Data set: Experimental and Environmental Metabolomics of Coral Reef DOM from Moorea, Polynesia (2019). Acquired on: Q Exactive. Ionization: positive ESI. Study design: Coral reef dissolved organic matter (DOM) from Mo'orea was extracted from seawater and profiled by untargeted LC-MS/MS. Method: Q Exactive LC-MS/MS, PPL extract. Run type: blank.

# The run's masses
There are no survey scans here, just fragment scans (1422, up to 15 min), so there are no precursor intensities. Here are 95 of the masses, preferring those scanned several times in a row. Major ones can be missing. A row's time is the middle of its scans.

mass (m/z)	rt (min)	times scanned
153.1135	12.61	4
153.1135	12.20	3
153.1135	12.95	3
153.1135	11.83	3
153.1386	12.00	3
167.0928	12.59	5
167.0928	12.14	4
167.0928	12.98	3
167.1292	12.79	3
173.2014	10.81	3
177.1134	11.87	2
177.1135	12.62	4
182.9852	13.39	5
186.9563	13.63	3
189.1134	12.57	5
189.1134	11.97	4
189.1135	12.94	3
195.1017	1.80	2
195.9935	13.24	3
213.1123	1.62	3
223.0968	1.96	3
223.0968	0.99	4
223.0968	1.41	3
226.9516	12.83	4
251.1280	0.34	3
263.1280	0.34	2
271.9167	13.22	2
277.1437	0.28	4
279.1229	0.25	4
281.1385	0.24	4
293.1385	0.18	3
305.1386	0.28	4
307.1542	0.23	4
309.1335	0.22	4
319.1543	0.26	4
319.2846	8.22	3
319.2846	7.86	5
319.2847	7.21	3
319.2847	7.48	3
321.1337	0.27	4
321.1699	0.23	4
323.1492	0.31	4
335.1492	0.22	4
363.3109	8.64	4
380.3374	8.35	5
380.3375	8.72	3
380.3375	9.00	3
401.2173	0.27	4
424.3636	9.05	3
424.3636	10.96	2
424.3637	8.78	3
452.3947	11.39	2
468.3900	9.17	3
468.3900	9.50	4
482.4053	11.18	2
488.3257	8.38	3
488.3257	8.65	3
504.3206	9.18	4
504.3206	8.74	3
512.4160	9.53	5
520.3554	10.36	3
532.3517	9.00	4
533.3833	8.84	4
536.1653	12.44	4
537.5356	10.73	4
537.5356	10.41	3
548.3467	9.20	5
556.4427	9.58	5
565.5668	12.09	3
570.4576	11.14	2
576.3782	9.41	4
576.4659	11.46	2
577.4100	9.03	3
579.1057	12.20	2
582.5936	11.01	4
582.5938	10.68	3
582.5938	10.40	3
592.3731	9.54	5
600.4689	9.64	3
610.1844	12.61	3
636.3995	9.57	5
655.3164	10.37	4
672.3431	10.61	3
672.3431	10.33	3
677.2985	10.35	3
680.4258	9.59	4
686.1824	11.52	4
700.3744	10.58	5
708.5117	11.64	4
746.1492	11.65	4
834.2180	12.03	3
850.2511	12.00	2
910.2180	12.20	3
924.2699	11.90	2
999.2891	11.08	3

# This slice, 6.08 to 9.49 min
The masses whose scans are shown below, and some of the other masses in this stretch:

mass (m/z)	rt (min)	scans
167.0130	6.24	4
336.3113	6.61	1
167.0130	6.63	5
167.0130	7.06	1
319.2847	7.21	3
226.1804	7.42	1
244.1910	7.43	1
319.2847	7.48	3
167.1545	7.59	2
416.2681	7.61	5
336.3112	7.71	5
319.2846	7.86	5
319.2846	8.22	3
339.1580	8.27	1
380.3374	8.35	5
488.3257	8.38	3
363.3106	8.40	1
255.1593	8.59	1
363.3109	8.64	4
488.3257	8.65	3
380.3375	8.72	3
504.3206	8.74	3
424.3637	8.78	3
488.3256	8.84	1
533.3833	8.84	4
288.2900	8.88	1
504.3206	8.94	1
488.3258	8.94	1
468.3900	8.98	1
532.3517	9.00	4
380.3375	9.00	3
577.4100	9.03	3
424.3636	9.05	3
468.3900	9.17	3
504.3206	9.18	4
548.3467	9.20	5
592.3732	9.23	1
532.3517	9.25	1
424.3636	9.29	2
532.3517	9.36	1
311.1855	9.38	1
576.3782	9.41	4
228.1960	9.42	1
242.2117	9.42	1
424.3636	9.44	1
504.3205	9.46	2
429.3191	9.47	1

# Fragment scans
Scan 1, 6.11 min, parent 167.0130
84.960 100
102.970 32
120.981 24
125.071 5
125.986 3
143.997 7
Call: Likely inorganic or metal-containing ion.

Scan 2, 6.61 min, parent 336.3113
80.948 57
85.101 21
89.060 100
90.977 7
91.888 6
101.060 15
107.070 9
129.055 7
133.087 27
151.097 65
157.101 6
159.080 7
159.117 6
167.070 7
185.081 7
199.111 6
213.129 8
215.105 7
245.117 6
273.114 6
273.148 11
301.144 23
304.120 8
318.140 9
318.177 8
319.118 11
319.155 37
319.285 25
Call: Likely Triethylene Glycol Monododecyl Ether, CCCCCCCCCCCCOCCOCCOCCO or a close isomer (C18H38O4, [M+NH4]+). Likely class: Organooxygen compounds.
Fragment ions:
  319.285: C18H39O4+ loss of NH3
  151.097: C6H15O4+
  107.070: C4H11O3+
  101.060: C5H9O2+
  85.101: C6H13+
Structure candidates for C18H38O4 [M+NH4]+, most likely first:
  Triethylene Glycol Monododecyl Ether, CCCCCCCCCCCCOCCOCCOCCO 43%
  not listed 57%

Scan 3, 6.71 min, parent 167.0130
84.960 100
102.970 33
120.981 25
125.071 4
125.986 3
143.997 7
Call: Likely inorganic or metal-containing ion.

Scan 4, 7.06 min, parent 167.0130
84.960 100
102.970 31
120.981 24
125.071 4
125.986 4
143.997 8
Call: Likely inorganic or metal-containing ion.

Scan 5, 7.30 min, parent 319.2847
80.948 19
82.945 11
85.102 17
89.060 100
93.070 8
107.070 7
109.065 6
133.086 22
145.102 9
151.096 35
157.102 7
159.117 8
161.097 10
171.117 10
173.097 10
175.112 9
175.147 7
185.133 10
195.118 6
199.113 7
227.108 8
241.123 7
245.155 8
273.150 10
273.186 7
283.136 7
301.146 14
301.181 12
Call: [M+H]+ of C18H38O4; a weak lead is Triethylene Glycol Monododecyl Ether, CCCCCCCCCCCCOCCOCCOCCO or something close to it.
Fragment ions:
  151.096: C6H15O4+
  109.065: C7H9O+
  107.070: C4H11O3+
  93.070: C7H9+
  85.102: C6H13+
Structure candidates for C18H38O4 [M+H]+, most likely first:
  Triethylene Glycol Monododecyl Ether, CCCCCCCCCCCCOCCOCCOCCO 20%
  not listed 80%

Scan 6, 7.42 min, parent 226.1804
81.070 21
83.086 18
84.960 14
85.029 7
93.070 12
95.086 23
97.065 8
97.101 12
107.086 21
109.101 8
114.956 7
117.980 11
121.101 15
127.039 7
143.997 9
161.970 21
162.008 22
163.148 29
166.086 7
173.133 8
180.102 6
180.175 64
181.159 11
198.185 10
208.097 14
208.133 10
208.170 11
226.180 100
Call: Composition C13H24NO2+; not identified further.
Fragment ions:
  226.180: C13H24NO2+ precursor
  208.170: C13H22NO+ loss of H2O
  198.185: C12H24NO+ loss of CO
  181.159: C12H21O+ loss of CH3NO
  180.175: C12H22N+ loss of CH2O2
  173.133: C13H17+ loss of 2 H2O + NH3
  163.148: C12H19+ loss of CH5NO2
  121.101: C9H13+
  109.101: C8H13+
  107.086: C8H11+
  97.101: C7H13+
  97.065: C6H9O+
  95.086: C7H11+
  93.070: C7H9+
  85.029: C4H5O2+
  83.086: C6H11+
  81.070: C6H9+

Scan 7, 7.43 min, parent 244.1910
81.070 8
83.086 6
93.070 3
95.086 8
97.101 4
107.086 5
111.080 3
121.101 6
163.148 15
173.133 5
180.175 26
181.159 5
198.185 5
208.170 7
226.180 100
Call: Ion C13H26NO3+, likely [M+H]+ of C13H25NO3; structure open. Likely class: Fatty Acyls.
Fragment ions:
  226.180: C13H24NO2+ loss of H2O
  208.170: C13H22NO+ loss of 2 H2O
  198.185: C12H24NO+ loss of CH2O2
  181.159: C12H21O+ loss of CH5NO2
  180.175: C12H22N+ loss of CH2O2 + H2O
  173.133: C13H17+
  163.148: C12H19+
  121.101: C9H13+
  107.086: C8H11+
  97.101: C7H13+
  95.086: C7H11+
  83.086: C6H11+
  81.070: C6H9+
Structure candidates for C13H25NO3 [M+H]+, most likely first:
  13-amino-13-oxotridecanoic acid, NC(=O)CCCCCCCCCCCC(=O)O (in silico) 21%
  not listed 79%

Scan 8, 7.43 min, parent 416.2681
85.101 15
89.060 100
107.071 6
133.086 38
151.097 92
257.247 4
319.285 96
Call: [M+NH4]+ of C18H38O7S; a weak lead is 2-[2-(2-dodecoxyethoxy)ethoxy]ethyl hydrogen sulfate, CCCCCCCCCCCCOCCOCCOCCOS(=O)(=O)O or something close to it.
Fragment ions:
  319.285: C18H39O4+ loss of H3NO3S
  257.247: C16H33O2+
  151.097: C6H15O4+
  133.086: C6H13O3+
  107.071: C4H11O3+
  89.060: C4H9O2+
  85.101: C6H13+
Structure candidates for C18H38O7S [M+NH4]+, most likely first:
  2-[2-(2-dodecoxyethoxy)ethoxy]ethyl hydrogen sulfate, CCCCCCCCCCCCOCCOCCOCCOS(=O)(=O)O 48%
  not listed 52%

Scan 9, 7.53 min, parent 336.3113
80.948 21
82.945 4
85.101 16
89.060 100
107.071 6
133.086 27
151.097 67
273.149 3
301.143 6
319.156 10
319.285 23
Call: [M+NH4]+ of C18H38O4; a weak lead is Triethylene Glycol Monododecyl Ether, CCCCCCCCCCCCOCCOCCOCCO or something close to it. Likely class: Organooxygen compounds.
Fragment ions:
  319.285: C18H39O4+ loss of NH3
  151.097: C6H15O4+
  107.071: C4H11O3+
  85.101: C6H13+

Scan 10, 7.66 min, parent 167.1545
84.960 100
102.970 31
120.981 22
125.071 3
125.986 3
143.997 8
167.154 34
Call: Best ion formula, uncertain: C10H19N2+. The call may need more than this one scan. Some main peaks are unassigned, so the spectrum may be mixed.

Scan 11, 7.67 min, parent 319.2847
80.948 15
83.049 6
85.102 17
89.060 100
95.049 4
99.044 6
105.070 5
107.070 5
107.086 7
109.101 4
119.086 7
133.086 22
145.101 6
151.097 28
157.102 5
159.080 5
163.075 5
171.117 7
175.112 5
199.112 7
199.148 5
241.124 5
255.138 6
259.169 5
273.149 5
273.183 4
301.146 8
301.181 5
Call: [M+H]+ of C18H38O4; a weak lead is Triethylene Glycol Monododecyl Ether, CCCCCCCCCCCCOCCOCCOCCO or something close to it. A better scan would help confirm this.
Fragment ions:
  151.097: C6H15O4+
  119.086: C9H11+
  109.101: C8H13+
  107.086: C8H11+
  107.070: C4H11O3+
  105.070: C8H9+
  99.044: C5H7O2+
  95.049: C6H7O+
  85.102: C6H13+
  83.049: C5H7O+
Structure candidates for C18H38O4 [M+H]+, most likely first:
  Triethylene Glycol Monododecyl Ether, CCCCCCCCCCCCOCCOCCOCCO 19%
  not listed 81%

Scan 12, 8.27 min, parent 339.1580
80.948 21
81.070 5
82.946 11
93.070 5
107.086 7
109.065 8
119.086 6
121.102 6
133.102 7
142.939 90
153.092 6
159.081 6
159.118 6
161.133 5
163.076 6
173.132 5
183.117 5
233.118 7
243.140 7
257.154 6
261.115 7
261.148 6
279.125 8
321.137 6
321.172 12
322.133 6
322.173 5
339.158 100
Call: Best ion formula, uncertain: C19H24NaO4+. Another ion of the same compound would help confirm this. Some main peaks are unassigned, so the spectrum may be mixed.

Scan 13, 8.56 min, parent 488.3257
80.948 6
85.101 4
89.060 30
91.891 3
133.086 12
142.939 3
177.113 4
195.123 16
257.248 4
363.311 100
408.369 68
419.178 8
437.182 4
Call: Mass differences fit SO3 to 408.369. Low-mass fragments fit 133.086 C6H13O3+, 89.060 C4H9O2+. Commonly read as 89.060 (polyethylene glycol unit), though other structures fit. No confident formula. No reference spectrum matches.

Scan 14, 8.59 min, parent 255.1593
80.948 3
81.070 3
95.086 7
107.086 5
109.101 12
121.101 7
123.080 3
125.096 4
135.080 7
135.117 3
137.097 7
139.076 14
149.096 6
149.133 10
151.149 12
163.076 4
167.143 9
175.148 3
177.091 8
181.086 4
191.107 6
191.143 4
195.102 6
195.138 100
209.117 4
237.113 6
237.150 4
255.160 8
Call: Composition C14H23O4+; not identified further.
Fragment ions:
  255.160: C14H23O4+ precursor
  237.150: C14H21O3+ loss of H2O
  195.138: C12H19O2+ loss of C2H4O2
  195.102: C11H15O3+ loss of C3H8O
  191.107: C12H15O2+
  181.086: C10H13O3+ loss of C4H10O
  177.091: C11H13O2+
  167.143: C11H19O+ loss of C3H4O3
  151.149: C11H19+
  149.133: C11H17+
  149.096: C10H13O+
  139.076: C8H11O2+
  137.097: C9H13O+
  135.080: C9H11O+
  125.096: C8H13O+
  121.101: C9H13+
  109.101: C8H13+
  107.086: C8H11+
  95.086: C7H11+

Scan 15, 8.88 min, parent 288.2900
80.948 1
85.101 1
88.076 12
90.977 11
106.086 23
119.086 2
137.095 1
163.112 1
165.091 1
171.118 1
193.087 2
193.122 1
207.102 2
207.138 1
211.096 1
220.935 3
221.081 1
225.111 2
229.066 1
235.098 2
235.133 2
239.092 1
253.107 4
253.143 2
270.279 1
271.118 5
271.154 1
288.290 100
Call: Composition C17H38NO2+; not identified further.
Fragment ions:
  288.290: C17H38NO2+ precursor
  270.279: C17H36NO+ loss of H2O
  106.086: C4H12NO2+
  88.076: C4H10NO+
  85.101: C6H13+

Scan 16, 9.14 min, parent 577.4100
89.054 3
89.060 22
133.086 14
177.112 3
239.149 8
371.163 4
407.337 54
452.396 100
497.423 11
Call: Low-mass fragments fit 133.086 C6H13O3+, 89.060 C4H9O2+. Commonly read as 89.060 (polyethylene glycol unit), though other structures fit. No confident formula. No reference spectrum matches.

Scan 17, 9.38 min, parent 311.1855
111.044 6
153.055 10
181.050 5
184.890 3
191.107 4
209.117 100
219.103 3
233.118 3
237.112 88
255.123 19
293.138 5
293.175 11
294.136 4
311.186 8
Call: Best ion formula, uncertain: C17H27O5+.
Fragment ions:
  311.186: C17H27O5+ precursor
  293.175: C17H25O4+ loss of H2O
  255.123: C13H19O5+ loss of C4H8
  237.112: C13H17O4+ loss of C4H10O
  209.117: C12H17O3+
  181.050: C9H9O4+
  153.055: C8H9O3+
  111.044: C6H7O2+

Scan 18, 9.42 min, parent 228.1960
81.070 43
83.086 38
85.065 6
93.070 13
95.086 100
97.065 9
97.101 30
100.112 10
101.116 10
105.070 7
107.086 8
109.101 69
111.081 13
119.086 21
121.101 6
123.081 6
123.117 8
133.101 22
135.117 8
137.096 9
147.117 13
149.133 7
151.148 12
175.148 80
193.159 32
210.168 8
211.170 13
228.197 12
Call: Composition C13H26NO2+; not identified further. Likely class: Fatty Acyls.
Fragment ions:
  228.197: C13H26NO2+ precursor
  211.170: C13H23O2+ loss of NH3
  193.159: C13H21O+ loss of H2O + NH3
  175.148: C13H19+ loss of 2 H2O + NH3
  151.148: C11H19+ loss of C2H7NO2
  149.133: C11H17+
  147.117: C11H15+
  135.117: C10H15+
  133.101: C10H13+
  123.117: C9H15+
  123.081: C8H11O+
  121.101: C9H13+
  119.086: C9H11+
  111.081: C7H11O+
  109.101: C8H13+
  107.086: C8H11+
  105.070: C8H9+
  100.112: C6H14N+
  97.101: C7H13+
  97.065: C6H9O+
  95.086: C7H11+
  93.070: C7H9+
  85.065: C5H9O+
  83.086: C6H11+
  81.070: C6H9+

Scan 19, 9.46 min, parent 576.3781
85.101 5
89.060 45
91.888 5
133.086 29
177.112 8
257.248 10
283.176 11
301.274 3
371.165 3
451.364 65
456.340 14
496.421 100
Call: Ion C26H58NO10S+, likely [M+NH4]+ of C26H54O10S; structure open. Likely class: Organic sulfuric acids and derivatives. A better scan would help confirm this.
Fragment ions:
  451.364: C24H51O7+
  283.176: C12H27O7+
  257.248: C16H33O2+
  177.112: C8H17O4+
  133.086: C6H13O3+
  89.060: C4H9O2+
  85.101: C6H13+
Structure candidates for C26H54O10S [M+NH4]+, most likely first:
  CCCCCCCCCCCCCCOCCOCCOCCOCCOCCOCCOS(=O)(=O)O 43%
  not listed 57%

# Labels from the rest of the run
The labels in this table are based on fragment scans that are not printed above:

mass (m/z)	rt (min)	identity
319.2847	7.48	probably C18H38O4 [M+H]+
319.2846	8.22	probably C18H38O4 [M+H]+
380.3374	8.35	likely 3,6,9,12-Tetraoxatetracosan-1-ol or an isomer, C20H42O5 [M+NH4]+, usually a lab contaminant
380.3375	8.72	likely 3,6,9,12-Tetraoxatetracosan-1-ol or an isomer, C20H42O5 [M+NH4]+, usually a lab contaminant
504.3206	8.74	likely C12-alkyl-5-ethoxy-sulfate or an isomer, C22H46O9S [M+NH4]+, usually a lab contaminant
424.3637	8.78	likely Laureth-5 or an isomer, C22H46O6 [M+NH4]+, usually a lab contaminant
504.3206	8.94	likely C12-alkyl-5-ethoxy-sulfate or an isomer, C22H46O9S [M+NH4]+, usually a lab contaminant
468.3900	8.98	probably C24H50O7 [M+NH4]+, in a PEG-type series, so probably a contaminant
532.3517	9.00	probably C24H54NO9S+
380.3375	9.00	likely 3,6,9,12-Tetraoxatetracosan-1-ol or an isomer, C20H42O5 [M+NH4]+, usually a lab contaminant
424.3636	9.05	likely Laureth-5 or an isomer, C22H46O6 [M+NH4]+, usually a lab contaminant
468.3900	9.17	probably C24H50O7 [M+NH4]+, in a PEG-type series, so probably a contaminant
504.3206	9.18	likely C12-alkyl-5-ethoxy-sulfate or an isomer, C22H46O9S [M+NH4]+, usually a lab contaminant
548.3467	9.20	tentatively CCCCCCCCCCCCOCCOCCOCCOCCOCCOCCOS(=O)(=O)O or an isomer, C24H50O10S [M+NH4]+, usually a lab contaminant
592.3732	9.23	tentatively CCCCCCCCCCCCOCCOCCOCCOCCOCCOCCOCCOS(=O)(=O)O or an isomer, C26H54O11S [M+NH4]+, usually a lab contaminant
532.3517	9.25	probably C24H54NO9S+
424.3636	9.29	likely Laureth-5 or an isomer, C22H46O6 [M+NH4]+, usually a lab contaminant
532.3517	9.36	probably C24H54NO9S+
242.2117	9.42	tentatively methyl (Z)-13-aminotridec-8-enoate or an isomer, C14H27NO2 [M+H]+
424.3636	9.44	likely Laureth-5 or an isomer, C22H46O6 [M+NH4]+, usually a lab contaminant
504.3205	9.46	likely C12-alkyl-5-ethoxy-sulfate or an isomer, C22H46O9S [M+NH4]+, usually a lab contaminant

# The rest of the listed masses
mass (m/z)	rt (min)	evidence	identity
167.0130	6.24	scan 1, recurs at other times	probably an inorganic or metal-containing ion (perhaps background, or a peak's tail)
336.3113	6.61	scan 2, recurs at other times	likely Triethylene Glycol Monododecyl Ether or an isomer, C18H38O4 [M+NH4]+, usually a lab contaminant (perhaps background, or a peak's tail)
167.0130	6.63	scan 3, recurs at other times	probably an inorganic or metal-containing ion (perhaps background, or a peak's tail)
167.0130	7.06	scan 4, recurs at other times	probably an inorganic or metal-containing ion (perhaps background, or a peak's tail)
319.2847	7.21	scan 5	tentatively Triethylene Glycol Monododecyl Ether or an isomer, C18H38O4 [M+H]+, usually a lab contaminant
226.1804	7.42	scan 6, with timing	probably [M+H-H2O]+ of the molecule that gives 244.1910 (C13H25NO3)
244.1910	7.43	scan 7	probably C13H25NO3 [M+H]+
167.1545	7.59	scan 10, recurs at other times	tentatively C10H19N2+ (the spectrum may be mixed) (perhaps background, or a peak's tail)
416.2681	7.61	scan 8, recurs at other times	tentatively 2-[2-(2-dodecoxyethoxy)ethoxy]ethyl hydrogen sulfate or an isomer, C18H38O7S [M+NH4]+, usually a lab contaminant (perhaps background, or a peak's tail)
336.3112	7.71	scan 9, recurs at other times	tentatively Triethylene Glycol Monododecyl Ether or an isomer, C18H38O4 [M+NH4]+, usually a lab contaminant (perhaps background, or a peak's tail)
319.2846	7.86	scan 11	tentatively Triethylene Glycol Monododecyl Ether or an isomer, C18H38O4 [M+H]+, usually a lab contaminant
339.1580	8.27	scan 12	tentatively C19H24NaO4+ (the spectrum may be mixed)
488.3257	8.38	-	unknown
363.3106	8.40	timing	probably [M+H]+ of the molecule that gives 380.3374 (likely 3,6,9,12-Tetraoxatetracosan-1-ol or an isomer), usually a lab contaminant
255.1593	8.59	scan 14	C14H23O4+
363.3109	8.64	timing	probably [M+H]+ of the molecule that gives 380.3375 (likely 3,6,9,12-Tetraoxatetracosan-1-ol or an isomer), usually a lab contaminant
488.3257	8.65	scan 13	unknown
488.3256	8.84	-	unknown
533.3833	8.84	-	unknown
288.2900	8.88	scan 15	C17H38NO2+
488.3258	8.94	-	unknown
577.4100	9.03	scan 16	unknown
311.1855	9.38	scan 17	tentatively C17H27O5+
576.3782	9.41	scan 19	probably C26H54O10S [M+NH4]+
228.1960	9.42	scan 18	C13H26NO2+
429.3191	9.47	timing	probably [M+Na]+ of the molecule that gives 424.3636 (likely Laureth-5 or an isomer), usually a lab contaminant

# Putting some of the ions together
- At 7.43 min, 2 masses probably come from one molecule, C13H25NO3: 244.1910 [M+H]+ and 226.1804 [M+H-H2O]+.
- At 8.35 min, 2 masses probably come from one molecule, likely 3,6,9,12-Tetraoxatetracosan-1-ol or an isomer (C20H42O5), usually a lab contaminant: 380.3374 [M+NH4]+ and 363.3106 [M+H]+.
- At 8.72 min, 2 masses probably come from one molecule, likely 3,6,9,12-Tetraoxatetracosan-1-ol or an isomer (C20H42O5), usually a lab contaminant: 380.3375 [M+NH4]+ and 363.3109 [M+H]+.
- At 9.44 min, 2 masses probably come from one molecule, likely Laureth-5 or an isomer (C22H46O6), usually a lab contaminant: 424.3636 [M+NH4]+ and 429.3191 [M+Na]+.